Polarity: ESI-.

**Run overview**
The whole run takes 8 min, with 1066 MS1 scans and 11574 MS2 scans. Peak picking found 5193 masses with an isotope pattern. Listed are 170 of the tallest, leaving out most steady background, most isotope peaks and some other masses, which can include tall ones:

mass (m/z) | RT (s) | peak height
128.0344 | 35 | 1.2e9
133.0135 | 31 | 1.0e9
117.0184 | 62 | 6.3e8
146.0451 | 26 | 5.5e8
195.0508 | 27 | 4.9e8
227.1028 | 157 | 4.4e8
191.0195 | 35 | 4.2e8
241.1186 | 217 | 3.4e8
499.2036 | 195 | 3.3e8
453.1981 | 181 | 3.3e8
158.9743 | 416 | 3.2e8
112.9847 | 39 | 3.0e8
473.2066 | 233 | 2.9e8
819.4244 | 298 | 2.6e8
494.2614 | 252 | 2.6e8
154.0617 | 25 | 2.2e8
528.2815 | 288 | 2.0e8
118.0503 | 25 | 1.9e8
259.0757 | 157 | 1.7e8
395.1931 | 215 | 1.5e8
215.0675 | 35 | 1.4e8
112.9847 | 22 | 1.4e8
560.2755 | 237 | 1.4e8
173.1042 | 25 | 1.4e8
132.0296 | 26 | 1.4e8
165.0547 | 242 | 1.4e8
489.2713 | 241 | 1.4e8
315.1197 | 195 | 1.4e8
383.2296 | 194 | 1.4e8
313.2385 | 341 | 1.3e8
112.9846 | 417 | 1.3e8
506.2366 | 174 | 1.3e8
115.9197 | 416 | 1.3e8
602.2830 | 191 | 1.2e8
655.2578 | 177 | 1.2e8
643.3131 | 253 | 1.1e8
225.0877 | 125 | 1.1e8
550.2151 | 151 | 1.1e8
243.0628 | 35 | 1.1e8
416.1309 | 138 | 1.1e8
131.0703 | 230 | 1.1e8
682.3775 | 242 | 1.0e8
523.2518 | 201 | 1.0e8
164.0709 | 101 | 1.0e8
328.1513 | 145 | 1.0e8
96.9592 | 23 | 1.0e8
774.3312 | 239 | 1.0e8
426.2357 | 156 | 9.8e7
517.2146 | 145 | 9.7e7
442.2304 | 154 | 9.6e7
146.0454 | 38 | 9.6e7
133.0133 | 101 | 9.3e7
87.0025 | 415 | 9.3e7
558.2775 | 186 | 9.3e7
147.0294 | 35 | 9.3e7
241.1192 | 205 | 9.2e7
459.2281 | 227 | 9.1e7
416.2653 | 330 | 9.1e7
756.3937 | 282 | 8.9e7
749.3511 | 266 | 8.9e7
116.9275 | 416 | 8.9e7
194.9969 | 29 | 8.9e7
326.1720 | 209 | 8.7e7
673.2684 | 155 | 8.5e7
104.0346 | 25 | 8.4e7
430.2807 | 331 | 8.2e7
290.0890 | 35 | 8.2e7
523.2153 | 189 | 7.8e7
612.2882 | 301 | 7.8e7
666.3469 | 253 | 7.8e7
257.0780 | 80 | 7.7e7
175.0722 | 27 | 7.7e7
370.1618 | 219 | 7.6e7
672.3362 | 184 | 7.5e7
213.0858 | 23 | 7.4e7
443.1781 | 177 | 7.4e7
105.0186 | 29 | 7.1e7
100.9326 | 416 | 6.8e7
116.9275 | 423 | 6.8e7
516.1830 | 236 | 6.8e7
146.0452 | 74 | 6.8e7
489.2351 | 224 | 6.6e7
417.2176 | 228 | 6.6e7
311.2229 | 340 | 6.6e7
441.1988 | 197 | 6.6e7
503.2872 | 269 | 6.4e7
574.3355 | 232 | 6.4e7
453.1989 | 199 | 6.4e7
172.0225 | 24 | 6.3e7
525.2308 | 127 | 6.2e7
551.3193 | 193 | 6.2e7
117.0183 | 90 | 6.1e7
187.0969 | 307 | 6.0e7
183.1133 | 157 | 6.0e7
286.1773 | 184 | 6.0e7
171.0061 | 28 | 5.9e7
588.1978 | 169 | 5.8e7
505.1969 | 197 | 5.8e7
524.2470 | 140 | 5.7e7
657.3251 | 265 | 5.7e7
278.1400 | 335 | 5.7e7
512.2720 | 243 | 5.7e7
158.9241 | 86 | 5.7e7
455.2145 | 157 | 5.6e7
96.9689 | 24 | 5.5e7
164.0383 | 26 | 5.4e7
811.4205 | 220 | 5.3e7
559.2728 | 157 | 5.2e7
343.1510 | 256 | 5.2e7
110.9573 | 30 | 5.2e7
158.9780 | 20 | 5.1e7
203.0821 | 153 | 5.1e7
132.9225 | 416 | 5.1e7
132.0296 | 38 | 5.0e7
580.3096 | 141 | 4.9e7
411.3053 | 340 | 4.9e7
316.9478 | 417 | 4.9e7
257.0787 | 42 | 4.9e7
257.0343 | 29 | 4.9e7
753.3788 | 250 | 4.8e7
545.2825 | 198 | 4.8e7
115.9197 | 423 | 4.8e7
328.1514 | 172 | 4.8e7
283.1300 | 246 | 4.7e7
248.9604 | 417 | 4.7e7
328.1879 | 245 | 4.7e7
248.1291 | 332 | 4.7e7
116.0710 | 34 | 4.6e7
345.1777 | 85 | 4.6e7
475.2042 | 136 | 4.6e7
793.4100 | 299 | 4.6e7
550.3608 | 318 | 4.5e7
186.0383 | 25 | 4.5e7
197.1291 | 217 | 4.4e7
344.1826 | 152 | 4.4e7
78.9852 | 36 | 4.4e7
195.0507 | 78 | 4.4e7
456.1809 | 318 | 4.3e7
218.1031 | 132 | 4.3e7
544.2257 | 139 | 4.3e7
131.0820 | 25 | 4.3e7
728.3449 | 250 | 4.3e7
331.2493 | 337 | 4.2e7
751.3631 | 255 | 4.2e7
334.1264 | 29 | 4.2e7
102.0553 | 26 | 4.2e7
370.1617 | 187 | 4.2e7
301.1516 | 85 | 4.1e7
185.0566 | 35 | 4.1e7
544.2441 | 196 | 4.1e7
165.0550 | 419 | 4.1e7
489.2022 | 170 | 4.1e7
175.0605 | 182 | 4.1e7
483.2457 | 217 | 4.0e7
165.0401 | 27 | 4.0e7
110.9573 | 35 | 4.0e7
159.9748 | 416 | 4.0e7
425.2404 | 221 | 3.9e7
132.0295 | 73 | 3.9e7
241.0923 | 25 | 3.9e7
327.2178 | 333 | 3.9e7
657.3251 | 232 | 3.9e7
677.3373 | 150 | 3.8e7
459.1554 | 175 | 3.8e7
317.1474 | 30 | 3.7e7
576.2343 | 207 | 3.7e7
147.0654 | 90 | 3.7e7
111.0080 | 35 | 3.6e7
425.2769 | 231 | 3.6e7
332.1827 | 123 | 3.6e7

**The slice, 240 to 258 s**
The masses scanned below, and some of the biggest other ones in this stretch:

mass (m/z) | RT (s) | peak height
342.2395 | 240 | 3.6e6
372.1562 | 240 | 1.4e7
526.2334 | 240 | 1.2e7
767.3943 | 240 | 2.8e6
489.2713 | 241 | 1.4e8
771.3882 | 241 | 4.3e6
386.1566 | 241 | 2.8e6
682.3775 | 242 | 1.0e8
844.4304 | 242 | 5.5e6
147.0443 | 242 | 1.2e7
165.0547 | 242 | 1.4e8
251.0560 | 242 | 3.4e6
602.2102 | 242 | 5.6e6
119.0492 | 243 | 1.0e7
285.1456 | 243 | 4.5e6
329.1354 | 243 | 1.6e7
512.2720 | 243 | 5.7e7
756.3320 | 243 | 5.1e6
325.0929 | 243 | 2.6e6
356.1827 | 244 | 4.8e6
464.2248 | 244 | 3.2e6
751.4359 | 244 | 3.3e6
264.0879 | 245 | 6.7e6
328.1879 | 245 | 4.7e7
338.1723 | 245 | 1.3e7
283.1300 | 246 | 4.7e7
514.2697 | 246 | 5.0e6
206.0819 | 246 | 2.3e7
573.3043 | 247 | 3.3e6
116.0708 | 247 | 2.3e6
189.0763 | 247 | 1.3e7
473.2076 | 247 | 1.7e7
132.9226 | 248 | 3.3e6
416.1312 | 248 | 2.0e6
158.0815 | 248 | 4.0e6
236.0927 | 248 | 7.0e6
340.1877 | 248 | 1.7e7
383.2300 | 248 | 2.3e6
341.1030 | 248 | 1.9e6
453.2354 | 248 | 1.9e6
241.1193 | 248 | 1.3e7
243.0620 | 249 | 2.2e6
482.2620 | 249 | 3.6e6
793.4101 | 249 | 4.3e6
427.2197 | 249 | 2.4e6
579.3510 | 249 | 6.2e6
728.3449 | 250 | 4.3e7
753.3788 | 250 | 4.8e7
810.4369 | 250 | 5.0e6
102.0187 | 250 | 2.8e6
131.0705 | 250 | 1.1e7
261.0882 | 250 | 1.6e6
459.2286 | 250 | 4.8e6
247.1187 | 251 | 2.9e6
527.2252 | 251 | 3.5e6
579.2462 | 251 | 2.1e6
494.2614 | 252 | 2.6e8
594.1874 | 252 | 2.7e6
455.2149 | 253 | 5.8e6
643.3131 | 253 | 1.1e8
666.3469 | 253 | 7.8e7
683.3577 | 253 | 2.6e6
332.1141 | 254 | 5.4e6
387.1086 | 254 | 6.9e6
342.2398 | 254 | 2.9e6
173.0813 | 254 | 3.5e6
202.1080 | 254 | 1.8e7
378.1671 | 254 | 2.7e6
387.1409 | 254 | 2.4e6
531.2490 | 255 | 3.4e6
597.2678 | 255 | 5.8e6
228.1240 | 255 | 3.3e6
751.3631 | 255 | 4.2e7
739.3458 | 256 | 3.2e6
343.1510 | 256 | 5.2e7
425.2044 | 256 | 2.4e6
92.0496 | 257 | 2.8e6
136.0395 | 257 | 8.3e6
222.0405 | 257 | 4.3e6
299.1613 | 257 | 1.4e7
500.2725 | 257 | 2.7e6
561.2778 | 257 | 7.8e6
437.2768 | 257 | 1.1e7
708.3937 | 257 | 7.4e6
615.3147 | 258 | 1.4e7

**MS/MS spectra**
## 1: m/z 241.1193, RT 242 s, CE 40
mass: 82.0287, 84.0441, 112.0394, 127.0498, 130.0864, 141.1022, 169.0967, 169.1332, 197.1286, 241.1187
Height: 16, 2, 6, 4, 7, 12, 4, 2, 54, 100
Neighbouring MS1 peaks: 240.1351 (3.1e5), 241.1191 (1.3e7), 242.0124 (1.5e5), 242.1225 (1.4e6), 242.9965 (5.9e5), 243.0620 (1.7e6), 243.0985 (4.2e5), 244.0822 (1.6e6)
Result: Ion formula C11H17N2O4-; adduct and structure open. Likely class: Carboxylic acids and derivatives. Possibly formed in the source.
Peak assignments:
- 82.0287 C4H4NO-
- 112.0394 C5H6NO2-
- 127.0498 C5H7N2O2-
- 130.0864 C6H12NO2-
- 141.1022 C7H13N2O-
- 169.0967 C8H13N2O2-
- 197.1286 C10H17N2O2-
- 241.1187 precursor

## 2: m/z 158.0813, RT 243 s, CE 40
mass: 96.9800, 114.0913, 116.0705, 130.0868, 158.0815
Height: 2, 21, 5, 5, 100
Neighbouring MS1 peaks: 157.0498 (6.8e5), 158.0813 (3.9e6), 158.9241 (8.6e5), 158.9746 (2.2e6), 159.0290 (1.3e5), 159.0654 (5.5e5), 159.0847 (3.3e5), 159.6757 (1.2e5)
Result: Ion formula C7H12NO3-; adduct and structure open. Likely class: Carboxylic acids and derivatives.
Peak assignments:
- 114.0913 C6H12NO-
- 116.0705 C5H10NO2-
- 130.0868 C6H12NO2-
- 158.0815 precursor

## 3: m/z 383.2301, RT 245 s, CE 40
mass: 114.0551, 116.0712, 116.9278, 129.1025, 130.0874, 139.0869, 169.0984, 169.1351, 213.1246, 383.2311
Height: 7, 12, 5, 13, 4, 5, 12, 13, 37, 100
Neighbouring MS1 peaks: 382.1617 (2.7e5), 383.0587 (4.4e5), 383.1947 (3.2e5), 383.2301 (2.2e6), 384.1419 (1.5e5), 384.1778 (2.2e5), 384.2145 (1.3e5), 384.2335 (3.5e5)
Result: Fragments with one fitting formula: 130.0874 C6H12NO2-, 116.0712 C5H10NO2-, 114.0551 C5H8NO2-.

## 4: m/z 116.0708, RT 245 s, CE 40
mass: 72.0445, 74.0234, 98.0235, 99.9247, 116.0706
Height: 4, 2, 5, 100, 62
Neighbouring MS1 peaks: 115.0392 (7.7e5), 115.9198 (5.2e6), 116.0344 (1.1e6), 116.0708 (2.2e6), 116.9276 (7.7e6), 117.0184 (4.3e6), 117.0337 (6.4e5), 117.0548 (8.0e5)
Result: Ion formula C5H10NO2-; adduct and structure open. Possibly formed in the source. The spectrum may be mixed.

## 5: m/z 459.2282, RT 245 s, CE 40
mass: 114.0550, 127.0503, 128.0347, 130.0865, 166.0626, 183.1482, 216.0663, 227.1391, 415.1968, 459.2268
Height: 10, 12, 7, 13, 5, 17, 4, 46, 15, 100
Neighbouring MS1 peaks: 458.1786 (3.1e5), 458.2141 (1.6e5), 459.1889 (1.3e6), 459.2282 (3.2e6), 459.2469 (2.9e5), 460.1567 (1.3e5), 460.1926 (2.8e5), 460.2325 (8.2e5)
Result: C20H35N4O6S-; most likely C20H36N4O6S as [M-H]-. No structure assigned. A better scan would help confirm this.
Peak assignments:
- 114.0550 C5H8NO2-
- 127.0503 C5H7N2O2-
- 128.0347 C5H6NO3-
- 130.0865 C6H12NO2-
- 183.1482 C10H19N2O-
- 227.1391 C11H19N2O3-
- 415.1968 C18H31N4O5S-
- 459.2268 precursor

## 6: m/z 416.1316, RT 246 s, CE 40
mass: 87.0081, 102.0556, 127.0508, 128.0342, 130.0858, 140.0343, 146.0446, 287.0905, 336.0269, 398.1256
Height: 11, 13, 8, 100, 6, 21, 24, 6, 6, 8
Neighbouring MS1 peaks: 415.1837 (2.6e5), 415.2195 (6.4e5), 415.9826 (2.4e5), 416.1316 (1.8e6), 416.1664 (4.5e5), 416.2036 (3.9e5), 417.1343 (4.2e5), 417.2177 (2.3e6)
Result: C16H22N3O10-; most likely C16H23N3O10 as [M-H]-. No structure assigned.
Peak assignments:
- 87.0081 C3H3O3-
- 102.0556 C4H8NO2-
- 127.0508 C5H7N2O2-
- 128.0342 C5H6NO3-
- 130.0858 C6H12NO2-
- 140.0343 C6H6NO3-
- 146.0446 C5H8NO4-

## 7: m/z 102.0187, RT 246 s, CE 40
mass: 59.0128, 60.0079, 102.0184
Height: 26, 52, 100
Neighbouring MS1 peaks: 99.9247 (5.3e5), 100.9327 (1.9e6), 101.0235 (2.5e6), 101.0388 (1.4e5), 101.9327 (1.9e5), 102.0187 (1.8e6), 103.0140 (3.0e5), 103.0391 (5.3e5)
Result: Tentative composition C3H4NO3-.
Peak assignments:
- 59.0128 C2H3O2-
- 60.0079 CH2NO2-
- 102.0184 precursor

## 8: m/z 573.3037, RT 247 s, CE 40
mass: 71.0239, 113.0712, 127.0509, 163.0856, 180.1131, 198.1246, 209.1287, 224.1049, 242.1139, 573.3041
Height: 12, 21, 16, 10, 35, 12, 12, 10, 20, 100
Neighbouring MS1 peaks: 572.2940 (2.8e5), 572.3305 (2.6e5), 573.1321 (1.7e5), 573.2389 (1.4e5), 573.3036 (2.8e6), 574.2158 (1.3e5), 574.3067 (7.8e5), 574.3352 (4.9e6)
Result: Fragments with one fitting formula: 113.0712 C5H9N2O-, 71.0239 C2H3N2O-.

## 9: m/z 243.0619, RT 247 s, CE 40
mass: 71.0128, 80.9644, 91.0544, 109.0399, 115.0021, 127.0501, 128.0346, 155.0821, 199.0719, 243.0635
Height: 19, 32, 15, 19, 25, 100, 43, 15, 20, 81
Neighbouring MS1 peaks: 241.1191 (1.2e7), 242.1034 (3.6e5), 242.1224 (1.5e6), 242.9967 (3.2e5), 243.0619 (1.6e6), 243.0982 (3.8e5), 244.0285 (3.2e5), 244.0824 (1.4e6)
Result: Neutral losses: CO2 to 199.0719. Fragments with one fitting formula: 128.0346 C5H6NO3-, 115.0021 C4H3O4-, 91.0544 C7H7-, 71.0128 C3H3O2-.

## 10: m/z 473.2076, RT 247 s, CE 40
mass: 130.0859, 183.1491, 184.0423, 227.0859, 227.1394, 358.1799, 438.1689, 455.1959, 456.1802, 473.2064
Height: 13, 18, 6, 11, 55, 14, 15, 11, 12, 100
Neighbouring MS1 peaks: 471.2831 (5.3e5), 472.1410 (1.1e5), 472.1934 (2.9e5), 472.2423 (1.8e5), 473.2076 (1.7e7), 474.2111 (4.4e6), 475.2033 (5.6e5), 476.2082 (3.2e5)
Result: Probably not a sample metabolite as such: magnesium adduct ion, MgC18H33N4O9-.

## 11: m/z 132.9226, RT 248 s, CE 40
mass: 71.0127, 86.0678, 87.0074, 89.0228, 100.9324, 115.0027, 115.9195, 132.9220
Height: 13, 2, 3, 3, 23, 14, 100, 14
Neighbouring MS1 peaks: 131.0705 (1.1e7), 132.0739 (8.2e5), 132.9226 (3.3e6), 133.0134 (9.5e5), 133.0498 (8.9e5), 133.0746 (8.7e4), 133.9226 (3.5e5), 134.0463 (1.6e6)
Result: No annotation.

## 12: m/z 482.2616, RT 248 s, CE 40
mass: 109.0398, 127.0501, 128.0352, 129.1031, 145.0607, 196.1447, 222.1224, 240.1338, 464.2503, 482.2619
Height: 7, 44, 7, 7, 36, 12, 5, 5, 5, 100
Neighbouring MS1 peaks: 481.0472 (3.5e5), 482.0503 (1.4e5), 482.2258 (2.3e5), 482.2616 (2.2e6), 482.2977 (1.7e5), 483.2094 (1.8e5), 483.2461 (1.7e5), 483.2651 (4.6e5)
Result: Neutral losses: H2O to 464.2503. Fragments with one fitting formula: 129.1031 C6H13N2O-. Tentative formulas, best first: C22H36N5O7- 0.29.

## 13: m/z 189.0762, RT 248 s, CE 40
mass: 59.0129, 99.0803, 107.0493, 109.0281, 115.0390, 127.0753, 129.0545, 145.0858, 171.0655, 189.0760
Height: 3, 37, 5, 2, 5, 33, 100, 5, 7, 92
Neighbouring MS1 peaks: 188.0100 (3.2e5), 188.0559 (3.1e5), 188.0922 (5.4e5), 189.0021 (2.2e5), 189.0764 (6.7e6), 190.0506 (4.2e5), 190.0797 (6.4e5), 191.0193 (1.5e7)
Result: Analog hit: 2-Isopropylmalic acid | CC(C)C(O)(CC(=O)O)C(=O)O | [M-H]- | delta +14.0157 | +CH2. Ion C8H13O5-, neutral C8H14O5. Likely change: one more CH2 (methylated form or homolog).
Peak assignments:
- 59.0129 C2H3O2-
- 99.0803 C6H11O-
- 115.0390 C5H7O3-
- 127.0753 C7H11O2-
- 129.0545 C6H9O3-
- 145.0858 C7H13O3-
- 171.0655 C8H11O4-
- 189.0760 precursor

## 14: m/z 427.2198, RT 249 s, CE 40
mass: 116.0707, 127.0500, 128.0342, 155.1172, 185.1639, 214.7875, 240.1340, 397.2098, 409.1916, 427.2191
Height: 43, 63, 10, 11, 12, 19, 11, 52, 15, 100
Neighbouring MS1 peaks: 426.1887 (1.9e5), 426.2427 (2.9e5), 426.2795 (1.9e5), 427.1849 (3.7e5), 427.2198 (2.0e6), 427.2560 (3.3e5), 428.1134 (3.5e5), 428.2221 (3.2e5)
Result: Fragments with one fitting formula: 128.0342 C5H6NO3-, 116.0707 C5H10NO2-. Tentative formulas, best first: C24H31N2O5- 0.08.

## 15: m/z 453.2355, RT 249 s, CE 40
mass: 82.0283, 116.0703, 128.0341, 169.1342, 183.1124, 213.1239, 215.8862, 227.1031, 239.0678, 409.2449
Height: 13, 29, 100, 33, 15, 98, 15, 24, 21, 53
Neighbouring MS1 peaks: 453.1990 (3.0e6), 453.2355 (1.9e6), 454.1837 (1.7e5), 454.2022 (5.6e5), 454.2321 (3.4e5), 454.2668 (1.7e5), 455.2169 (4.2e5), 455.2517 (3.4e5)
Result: Ion formula C21H33N4O7-; adduct and structure open. Another ion of the same compound would help confirm this.
Peak assignments:
- 82.0283 C4H4NO-
- 116.0703 C5H10NO2-
- 128.0341 C5H6NO3-
- 169.1342 C9H17N2O-
- 183.1124 C9H15N2O2-
- 213.1239 C10H17N2O3-
- 227.1031 C10H15N2O4-
- 409.2449 C20H33N4O5-

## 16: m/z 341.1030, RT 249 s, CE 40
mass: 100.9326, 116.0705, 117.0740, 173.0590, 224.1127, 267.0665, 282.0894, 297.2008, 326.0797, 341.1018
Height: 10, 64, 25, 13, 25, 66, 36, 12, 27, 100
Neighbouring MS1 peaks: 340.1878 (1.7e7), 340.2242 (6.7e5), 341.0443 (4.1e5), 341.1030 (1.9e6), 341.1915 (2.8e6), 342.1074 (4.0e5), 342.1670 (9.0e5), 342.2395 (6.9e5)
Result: Ion formula C19H17O6-; adduct and structure open. The spectrum may be mixed.

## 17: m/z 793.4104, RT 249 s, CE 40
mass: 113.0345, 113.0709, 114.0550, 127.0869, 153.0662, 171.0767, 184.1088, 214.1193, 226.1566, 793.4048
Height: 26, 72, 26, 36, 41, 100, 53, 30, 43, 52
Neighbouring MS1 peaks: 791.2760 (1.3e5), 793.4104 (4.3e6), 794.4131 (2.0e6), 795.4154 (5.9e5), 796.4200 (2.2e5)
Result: Fragments with one fitting formula: 114.0550 C5H8NO2-, 113.0709 C5H9N2O-.

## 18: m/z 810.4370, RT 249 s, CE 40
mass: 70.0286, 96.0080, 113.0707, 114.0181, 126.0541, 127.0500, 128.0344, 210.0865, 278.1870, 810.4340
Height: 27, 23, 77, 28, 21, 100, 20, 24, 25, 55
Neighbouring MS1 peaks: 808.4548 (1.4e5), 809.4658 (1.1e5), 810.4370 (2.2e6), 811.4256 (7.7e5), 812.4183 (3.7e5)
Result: Fragments with one fitting formula: 128.0344 C5H6NO3-, 114.0181 C4H4NO3-, 113.0707 C5H9N2O-, 96.0080 C4H2NO2-, 70.0286 C3H4NO-.

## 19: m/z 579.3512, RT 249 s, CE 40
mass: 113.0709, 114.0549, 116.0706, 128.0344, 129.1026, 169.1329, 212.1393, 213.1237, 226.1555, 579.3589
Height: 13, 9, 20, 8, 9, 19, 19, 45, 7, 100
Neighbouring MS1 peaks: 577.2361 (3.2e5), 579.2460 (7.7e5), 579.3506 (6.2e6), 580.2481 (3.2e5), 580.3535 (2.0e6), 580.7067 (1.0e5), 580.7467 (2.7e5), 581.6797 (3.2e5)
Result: Fragments with one fitting formula: 128.0344 C5H6NO3-, 116.0706 C5H10NO2-, 114.0549 C5H8NO2-, 113.0709 C5H9N2O-.

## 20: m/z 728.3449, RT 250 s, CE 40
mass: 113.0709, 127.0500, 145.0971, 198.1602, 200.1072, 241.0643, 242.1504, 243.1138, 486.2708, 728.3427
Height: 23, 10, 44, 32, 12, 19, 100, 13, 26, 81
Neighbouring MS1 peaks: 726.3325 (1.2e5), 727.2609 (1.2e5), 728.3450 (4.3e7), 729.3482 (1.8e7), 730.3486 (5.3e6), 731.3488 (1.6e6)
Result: Fragments with one fitting formula: 113.0709 C5H9N2O-.

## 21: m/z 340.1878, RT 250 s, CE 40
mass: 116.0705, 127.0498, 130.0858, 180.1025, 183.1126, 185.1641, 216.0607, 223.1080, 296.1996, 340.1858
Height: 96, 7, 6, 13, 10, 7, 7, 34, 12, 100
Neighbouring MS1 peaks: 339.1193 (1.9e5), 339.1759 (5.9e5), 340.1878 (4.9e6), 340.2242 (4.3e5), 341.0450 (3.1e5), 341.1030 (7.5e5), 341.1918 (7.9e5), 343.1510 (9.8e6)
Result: Ion formula C16H26N3O5-; adduct and structure open.
Peak assignments:
- 116.0705 C5H10NO2-
- 127.0498 C5H7N2O2-
- 130.0858 C6H12NO2-
- 180.1025 C10H14NO2-
- 183.1126 C9H15N2O2-
- 185.1641 C10H21N2O-
- 216.0607 C7H10N3O5-
- 223.1080 C11H15N2O3-
- 340.1858 precursor

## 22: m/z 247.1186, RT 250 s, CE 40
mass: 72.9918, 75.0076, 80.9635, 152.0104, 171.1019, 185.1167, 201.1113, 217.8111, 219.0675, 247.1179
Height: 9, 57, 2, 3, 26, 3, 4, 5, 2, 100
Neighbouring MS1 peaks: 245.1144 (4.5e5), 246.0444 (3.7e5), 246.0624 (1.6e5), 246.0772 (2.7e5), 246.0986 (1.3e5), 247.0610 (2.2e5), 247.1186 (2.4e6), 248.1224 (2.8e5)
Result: Ion formula C11H19O6-; adduct and structure open. Likely class: Hydroxy acids and derivatives.
Peak assignments:
- 72.9918 C2HO3-
- 75.0076 C2H3O3-
- 171.1019 C9H15O3-
- 185.1167 C10H17O3-
- 201.1113 C10H17O4-
- 247.1179 precursor

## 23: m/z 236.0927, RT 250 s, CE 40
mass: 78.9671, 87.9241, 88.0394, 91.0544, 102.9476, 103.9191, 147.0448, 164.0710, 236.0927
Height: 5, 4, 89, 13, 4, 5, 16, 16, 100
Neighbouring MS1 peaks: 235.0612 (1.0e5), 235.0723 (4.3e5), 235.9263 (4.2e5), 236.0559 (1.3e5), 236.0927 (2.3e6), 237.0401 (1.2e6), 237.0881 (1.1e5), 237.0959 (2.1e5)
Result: Ion formula C12H14NO4-; adduct and structure open. Likely class: Carboxylic acids and derivatives.
Peak assignments:
- 88.0394 C3H6NO2-
- 91.0544 C7H7-
- 147.0448 C9H7O2-
- 164.0710 C9H10NO2-
- 236.0927 precursor

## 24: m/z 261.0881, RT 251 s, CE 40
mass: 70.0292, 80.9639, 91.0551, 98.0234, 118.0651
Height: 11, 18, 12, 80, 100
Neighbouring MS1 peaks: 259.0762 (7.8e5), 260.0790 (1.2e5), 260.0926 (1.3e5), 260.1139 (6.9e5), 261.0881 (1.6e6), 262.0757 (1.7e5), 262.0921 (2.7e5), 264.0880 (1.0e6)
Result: Tentative composition C13H13N2O4-.
Peak assignments:
- 70.0292 C3H4NO-
- 91.0551 C7H7-
- 98.0234 C4H4NO2-
- 118.0651 C8H8N-

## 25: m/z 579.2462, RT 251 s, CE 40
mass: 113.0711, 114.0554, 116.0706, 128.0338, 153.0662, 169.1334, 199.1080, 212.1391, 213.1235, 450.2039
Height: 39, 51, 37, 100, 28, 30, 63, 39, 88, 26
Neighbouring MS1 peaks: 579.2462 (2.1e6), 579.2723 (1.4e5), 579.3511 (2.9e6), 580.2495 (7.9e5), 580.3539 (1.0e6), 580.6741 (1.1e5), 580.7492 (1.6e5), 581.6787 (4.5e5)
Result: Fragments with one fitting formula: 116.0706 C5H10NO2-, 114.0554 C5H8NO2-, 113.0711 C5H9N2O-. The spectrum may be mixed.

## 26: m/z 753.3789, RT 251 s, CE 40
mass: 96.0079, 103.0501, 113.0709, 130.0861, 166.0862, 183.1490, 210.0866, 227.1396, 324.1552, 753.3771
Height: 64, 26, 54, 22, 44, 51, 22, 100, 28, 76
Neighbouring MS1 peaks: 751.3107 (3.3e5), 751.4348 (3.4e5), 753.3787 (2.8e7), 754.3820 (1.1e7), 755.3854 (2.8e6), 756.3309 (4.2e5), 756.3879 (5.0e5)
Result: Fragments with one fitting formula: 113.0709 C5H9N2O-. Tentative formulas, best first: C44H53N2O9- 0.08.

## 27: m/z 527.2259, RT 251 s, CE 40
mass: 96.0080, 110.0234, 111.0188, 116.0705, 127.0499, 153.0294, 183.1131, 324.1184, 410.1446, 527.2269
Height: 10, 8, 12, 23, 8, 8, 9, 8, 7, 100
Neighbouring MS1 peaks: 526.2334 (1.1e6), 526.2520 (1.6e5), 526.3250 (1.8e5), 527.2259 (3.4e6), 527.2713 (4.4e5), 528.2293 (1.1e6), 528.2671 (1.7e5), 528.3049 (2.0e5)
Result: Fragments with one fitting formula: 116.0705 C5H10NO2-, 96.0080 C4H2NO2-.

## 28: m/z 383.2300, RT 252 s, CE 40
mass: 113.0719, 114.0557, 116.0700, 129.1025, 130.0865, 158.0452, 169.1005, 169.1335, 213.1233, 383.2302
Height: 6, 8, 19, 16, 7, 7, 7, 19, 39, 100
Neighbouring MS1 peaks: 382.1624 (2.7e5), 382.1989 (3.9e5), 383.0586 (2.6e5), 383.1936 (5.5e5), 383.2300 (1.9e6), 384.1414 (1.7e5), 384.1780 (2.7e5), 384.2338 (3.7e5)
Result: C18H31N4O5-; most likely C18H32N4O5 as [M-H]-. No structure assigned. Likely class: Polypeptides.
Ranked candidates for C18H32N4O5 [M-H]-:
- CC(C)CC(N)C(=O)NCC(=O)N1CCCC1C(=O)NC(C(=O)O)C(C)C (in silico) (0.10)
- CCC(C)C(N)C(=O)NCC(=O)N1CCCC1C(=O)NC(C(=O)O)C(C)C (in silico) (0.05)
- other (0.85)
Peak assignments:
- 113.0719 C5H9N2O-
- 114.0557 C5H8NO2-
- 116.0700 C5H10NO2-
- 129.1025 C6H13N2O-
- 130.0865 C6H12NO2-
- 158.0452 C6H8NO4-
- 169.1005 C13H13-
- 169.1335 C9H17N2O-
- 213.1233 C10H17N2O3-
- 383.2302 precursor

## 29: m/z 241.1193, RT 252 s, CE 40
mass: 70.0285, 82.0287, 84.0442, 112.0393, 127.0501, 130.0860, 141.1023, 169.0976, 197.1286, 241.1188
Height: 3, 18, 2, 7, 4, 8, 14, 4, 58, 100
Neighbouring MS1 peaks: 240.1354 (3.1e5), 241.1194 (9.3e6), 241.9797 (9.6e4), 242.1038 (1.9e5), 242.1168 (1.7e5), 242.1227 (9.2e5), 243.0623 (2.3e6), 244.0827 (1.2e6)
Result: Ion formula C11H17N2O4-; adduct and structure open. Likely class: Carboxylic acids and derivatives. Possibly formed in the source.
Peak assignments:
- 70.0285 C3H4NO-
- 82.0287 C4H4NO-
- 112.0393 C5H6NO2-
- 127.0501 C5H7N2O2-
- 130.0860 C6H12NO2-
- 141.1023 C7H13N2O-
- 169.0976 C8H13N2O2-
- 197.1286 C10H17N2O2-
- 241.1188 precursor

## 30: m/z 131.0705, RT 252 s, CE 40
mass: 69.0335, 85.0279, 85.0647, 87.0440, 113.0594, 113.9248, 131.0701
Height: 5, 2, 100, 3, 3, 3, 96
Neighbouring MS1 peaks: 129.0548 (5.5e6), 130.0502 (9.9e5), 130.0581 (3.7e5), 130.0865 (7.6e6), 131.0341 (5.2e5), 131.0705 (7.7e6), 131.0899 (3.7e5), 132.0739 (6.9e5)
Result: Ion formula C6H11O3-; adduct and structure open.
Peak assignments:
- 69.0335 C4H5O-
- 85.0647 C5H9O-
- 131.0701 precursor

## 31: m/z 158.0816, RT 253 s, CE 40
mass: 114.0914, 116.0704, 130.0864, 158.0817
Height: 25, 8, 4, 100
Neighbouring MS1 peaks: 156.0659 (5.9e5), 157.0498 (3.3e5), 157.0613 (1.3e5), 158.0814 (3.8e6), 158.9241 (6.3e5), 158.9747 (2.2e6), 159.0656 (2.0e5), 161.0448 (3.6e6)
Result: Ion formula C7H12NO3-; adduct and structure open. Likely class: Carboxylic acids and derivatives.
Peak assignments:
- 114.0914 C6H12NO-
- 116.0704 C5H10NO2-
- 130.0864 C6H12NO2-
- 158.0817 precursor

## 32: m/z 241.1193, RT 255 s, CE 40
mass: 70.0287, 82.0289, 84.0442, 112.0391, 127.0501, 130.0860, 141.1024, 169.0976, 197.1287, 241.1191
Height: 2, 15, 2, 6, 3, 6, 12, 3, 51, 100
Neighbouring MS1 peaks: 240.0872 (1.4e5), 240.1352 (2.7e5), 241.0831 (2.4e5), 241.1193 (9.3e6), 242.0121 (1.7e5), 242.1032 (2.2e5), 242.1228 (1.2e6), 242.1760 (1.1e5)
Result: Ion formula C11H17N2O4-; adduct and structure open. Likely class: Carboxylic acids and derivatives. Possibly formed in the source.
Peak assignments:
- 70.0287 C3H4NO-
- 82.0289 C4H4NO-
- 112.0391 C5H6NO2-
- 127.0501 C5H7N2O2-
- 130.0860 C6H12NO2-
- 141.1024 C7H13N2O-
- 169.0976 C8H13N2O2-
- 197.1287 C10H17N2O2-
- 241.1191 precursor

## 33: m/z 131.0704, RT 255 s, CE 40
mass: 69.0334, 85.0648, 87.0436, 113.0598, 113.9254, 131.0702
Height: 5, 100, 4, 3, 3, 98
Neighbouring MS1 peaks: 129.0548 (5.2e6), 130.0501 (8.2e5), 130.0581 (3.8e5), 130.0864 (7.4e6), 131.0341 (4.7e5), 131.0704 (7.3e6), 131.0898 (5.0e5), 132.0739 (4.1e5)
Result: Ion formula C6H11O3-; adduct and structure open. Likely class: Fatty Acyls.
Peak assignments:
- 69.0334 C4H5O-
- 85.0648 C5H9O-
- 131.0702 precursor

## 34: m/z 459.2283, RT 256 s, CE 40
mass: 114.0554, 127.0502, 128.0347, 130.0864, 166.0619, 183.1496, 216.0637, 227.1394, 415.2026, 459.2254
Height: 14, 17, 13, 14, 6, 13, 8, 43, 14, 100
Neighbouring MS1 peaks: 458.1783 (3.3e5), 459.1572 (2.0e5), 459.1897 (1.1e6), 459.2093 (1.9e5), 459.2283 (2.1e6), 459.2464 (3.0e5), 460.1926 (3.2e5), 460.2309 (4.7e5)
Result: C20H35N4O6S-; most likely C20H36N4O6S as [M-H]-. No structure assigned. A better scan would help confirm this.
Peak assignments:
- 114.0554 C5H8NO2-
- 127.0502 C5H7N2O2-
- 128.0347 C5H6NO3-
- 130.0864 C6H12NO2-
- 183.1496 C10H19N2O-
- 227.1394 C11H19N2O3-
- 459.2254 precursor

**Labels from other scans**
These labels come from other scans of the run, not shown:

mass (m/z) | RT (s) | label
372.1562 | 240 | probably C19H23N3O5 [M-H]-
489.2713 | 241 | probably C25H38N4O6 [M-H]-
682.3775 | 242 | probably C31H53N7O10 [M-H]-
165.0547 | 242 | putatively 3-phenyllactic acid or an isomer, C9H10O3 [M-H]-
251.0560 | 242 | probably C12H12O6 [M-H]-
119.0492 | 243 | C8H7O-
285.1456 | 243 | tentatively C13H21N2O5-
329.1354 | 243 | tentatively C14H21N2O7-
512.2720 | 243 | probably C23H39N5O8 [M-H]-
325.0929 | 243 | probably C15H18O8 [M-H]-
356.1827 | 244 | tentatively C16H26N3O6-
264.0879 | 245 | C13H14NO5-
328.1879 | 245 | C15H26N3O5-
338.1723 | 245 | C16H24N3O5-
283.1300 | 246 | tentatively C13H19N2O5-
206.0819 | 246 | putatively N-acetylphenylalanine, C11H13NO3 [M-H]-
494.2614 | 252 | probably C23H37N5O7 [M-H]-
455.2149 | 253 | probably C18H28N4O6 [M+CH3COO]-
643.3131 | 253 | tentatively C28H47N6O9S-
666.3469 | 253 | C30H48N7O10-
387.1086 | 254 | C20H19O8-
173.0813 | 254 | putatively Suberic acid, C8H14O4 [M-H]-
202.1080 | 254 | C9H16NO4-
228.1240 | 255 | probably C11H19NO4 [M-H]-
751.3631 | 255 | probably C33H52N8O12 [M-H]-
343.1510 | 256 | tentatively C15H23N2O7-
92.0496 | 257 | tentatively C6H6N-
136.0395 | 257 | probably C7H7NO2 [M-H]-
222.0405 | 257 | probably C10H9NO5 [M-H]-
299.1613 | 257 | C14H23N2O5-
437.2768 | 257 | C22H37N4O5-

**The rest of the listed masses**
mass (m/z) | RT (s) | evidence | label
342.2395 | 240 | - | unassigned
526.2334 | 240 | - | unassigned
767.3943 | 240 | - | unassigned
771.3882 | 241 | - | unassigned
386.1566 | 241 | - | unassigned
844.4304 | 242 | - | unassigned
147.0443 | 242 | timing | probably [M-H-H2O]- of the molecule that gives 165.0547 (putatively 3-phenyllactic acid or an isomer)
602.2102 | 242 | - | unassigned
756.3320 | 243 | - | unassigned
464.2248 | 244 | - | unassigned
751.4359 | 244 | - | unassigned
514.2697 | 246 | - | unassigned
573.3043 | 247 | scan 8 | unassigned
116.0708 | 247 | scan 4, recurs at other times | probably C5H10NO2- (the spectrum may be mixed) (perhaps background, or a peak's tail)
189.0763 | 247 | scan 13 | probably C8H14O5 [M-H]-
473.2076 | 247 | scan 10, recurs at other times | probably a magnesium adduct ion (perhaps background, or a peak's tail)
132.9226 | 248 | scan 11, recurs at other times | unassigned (perhaps background, or a peak's tail)
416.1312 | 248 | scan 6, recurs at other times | probably C16H23N3O10 [M-H]- (perhaps background, or a peak's tail)
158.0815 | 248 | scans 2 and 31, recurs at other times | C7H12NO3- (perhaps background, or a peak's tail)
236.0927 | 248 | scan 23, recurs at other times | C12H14NO4- (perhaps background, or a peak's tail)
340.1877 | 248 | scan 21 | C16H26N3O5-
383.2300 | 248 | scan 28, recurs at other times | probably C18H32N4O5 [M-H]- (perhaps background, or a peak's tail)
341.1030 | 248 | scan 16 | probably C19H17O6- (the spectrum may be mixed)
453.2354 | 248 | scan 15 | probably C21H33N4O7-
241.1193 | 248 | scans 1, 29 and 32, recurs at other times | C11H17N2O4- (perhaps background, or a peak's tail)
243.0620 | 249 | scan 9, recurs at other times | unassigned (perhaps background, or a peak's tail)
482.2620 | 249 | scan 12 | unassigned
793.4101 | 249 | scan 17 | unassigned
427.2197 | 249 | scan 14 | unassigned
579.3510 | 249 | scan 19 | unassigned
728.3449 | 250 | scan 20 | unassigned
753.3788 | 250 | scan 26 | unassigned
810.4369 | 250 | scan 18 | unassigned
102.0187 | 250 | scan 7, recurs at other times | tentatively C3H4NO3- (perhaps background, or a peak's tail)
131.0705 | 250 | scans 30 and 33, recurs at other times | C6H11O3- (perhaps background, or a peak's tail)
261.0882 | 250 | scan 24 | tentatively C13H13N2O4-
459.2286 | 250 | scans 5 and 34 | probably C20H36N4O6S [M-H]-
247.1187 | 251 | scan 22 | C11H19O6-
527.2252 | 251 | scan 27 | unassigned
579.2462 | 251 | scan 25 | unassigned
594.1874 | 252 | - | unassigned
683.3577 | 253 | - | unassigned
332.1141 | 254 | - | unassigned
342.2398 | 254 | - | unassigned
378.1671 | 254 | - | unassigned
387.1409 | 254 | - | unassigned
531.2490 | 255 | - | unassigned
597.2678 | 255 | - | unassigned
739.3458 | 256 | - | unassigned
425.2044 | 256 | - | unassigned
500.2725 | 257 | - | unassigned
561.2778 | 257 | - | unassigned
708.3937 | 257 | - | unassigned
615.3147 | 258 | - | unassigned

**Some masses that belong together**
- At 242 s, 2 masses probably come from one molecule, putatively 3-phenyllactic acid or an isomer (C9H10O3): 165.0547 [M-H]- and 147.0443 [M-H-H2O]-.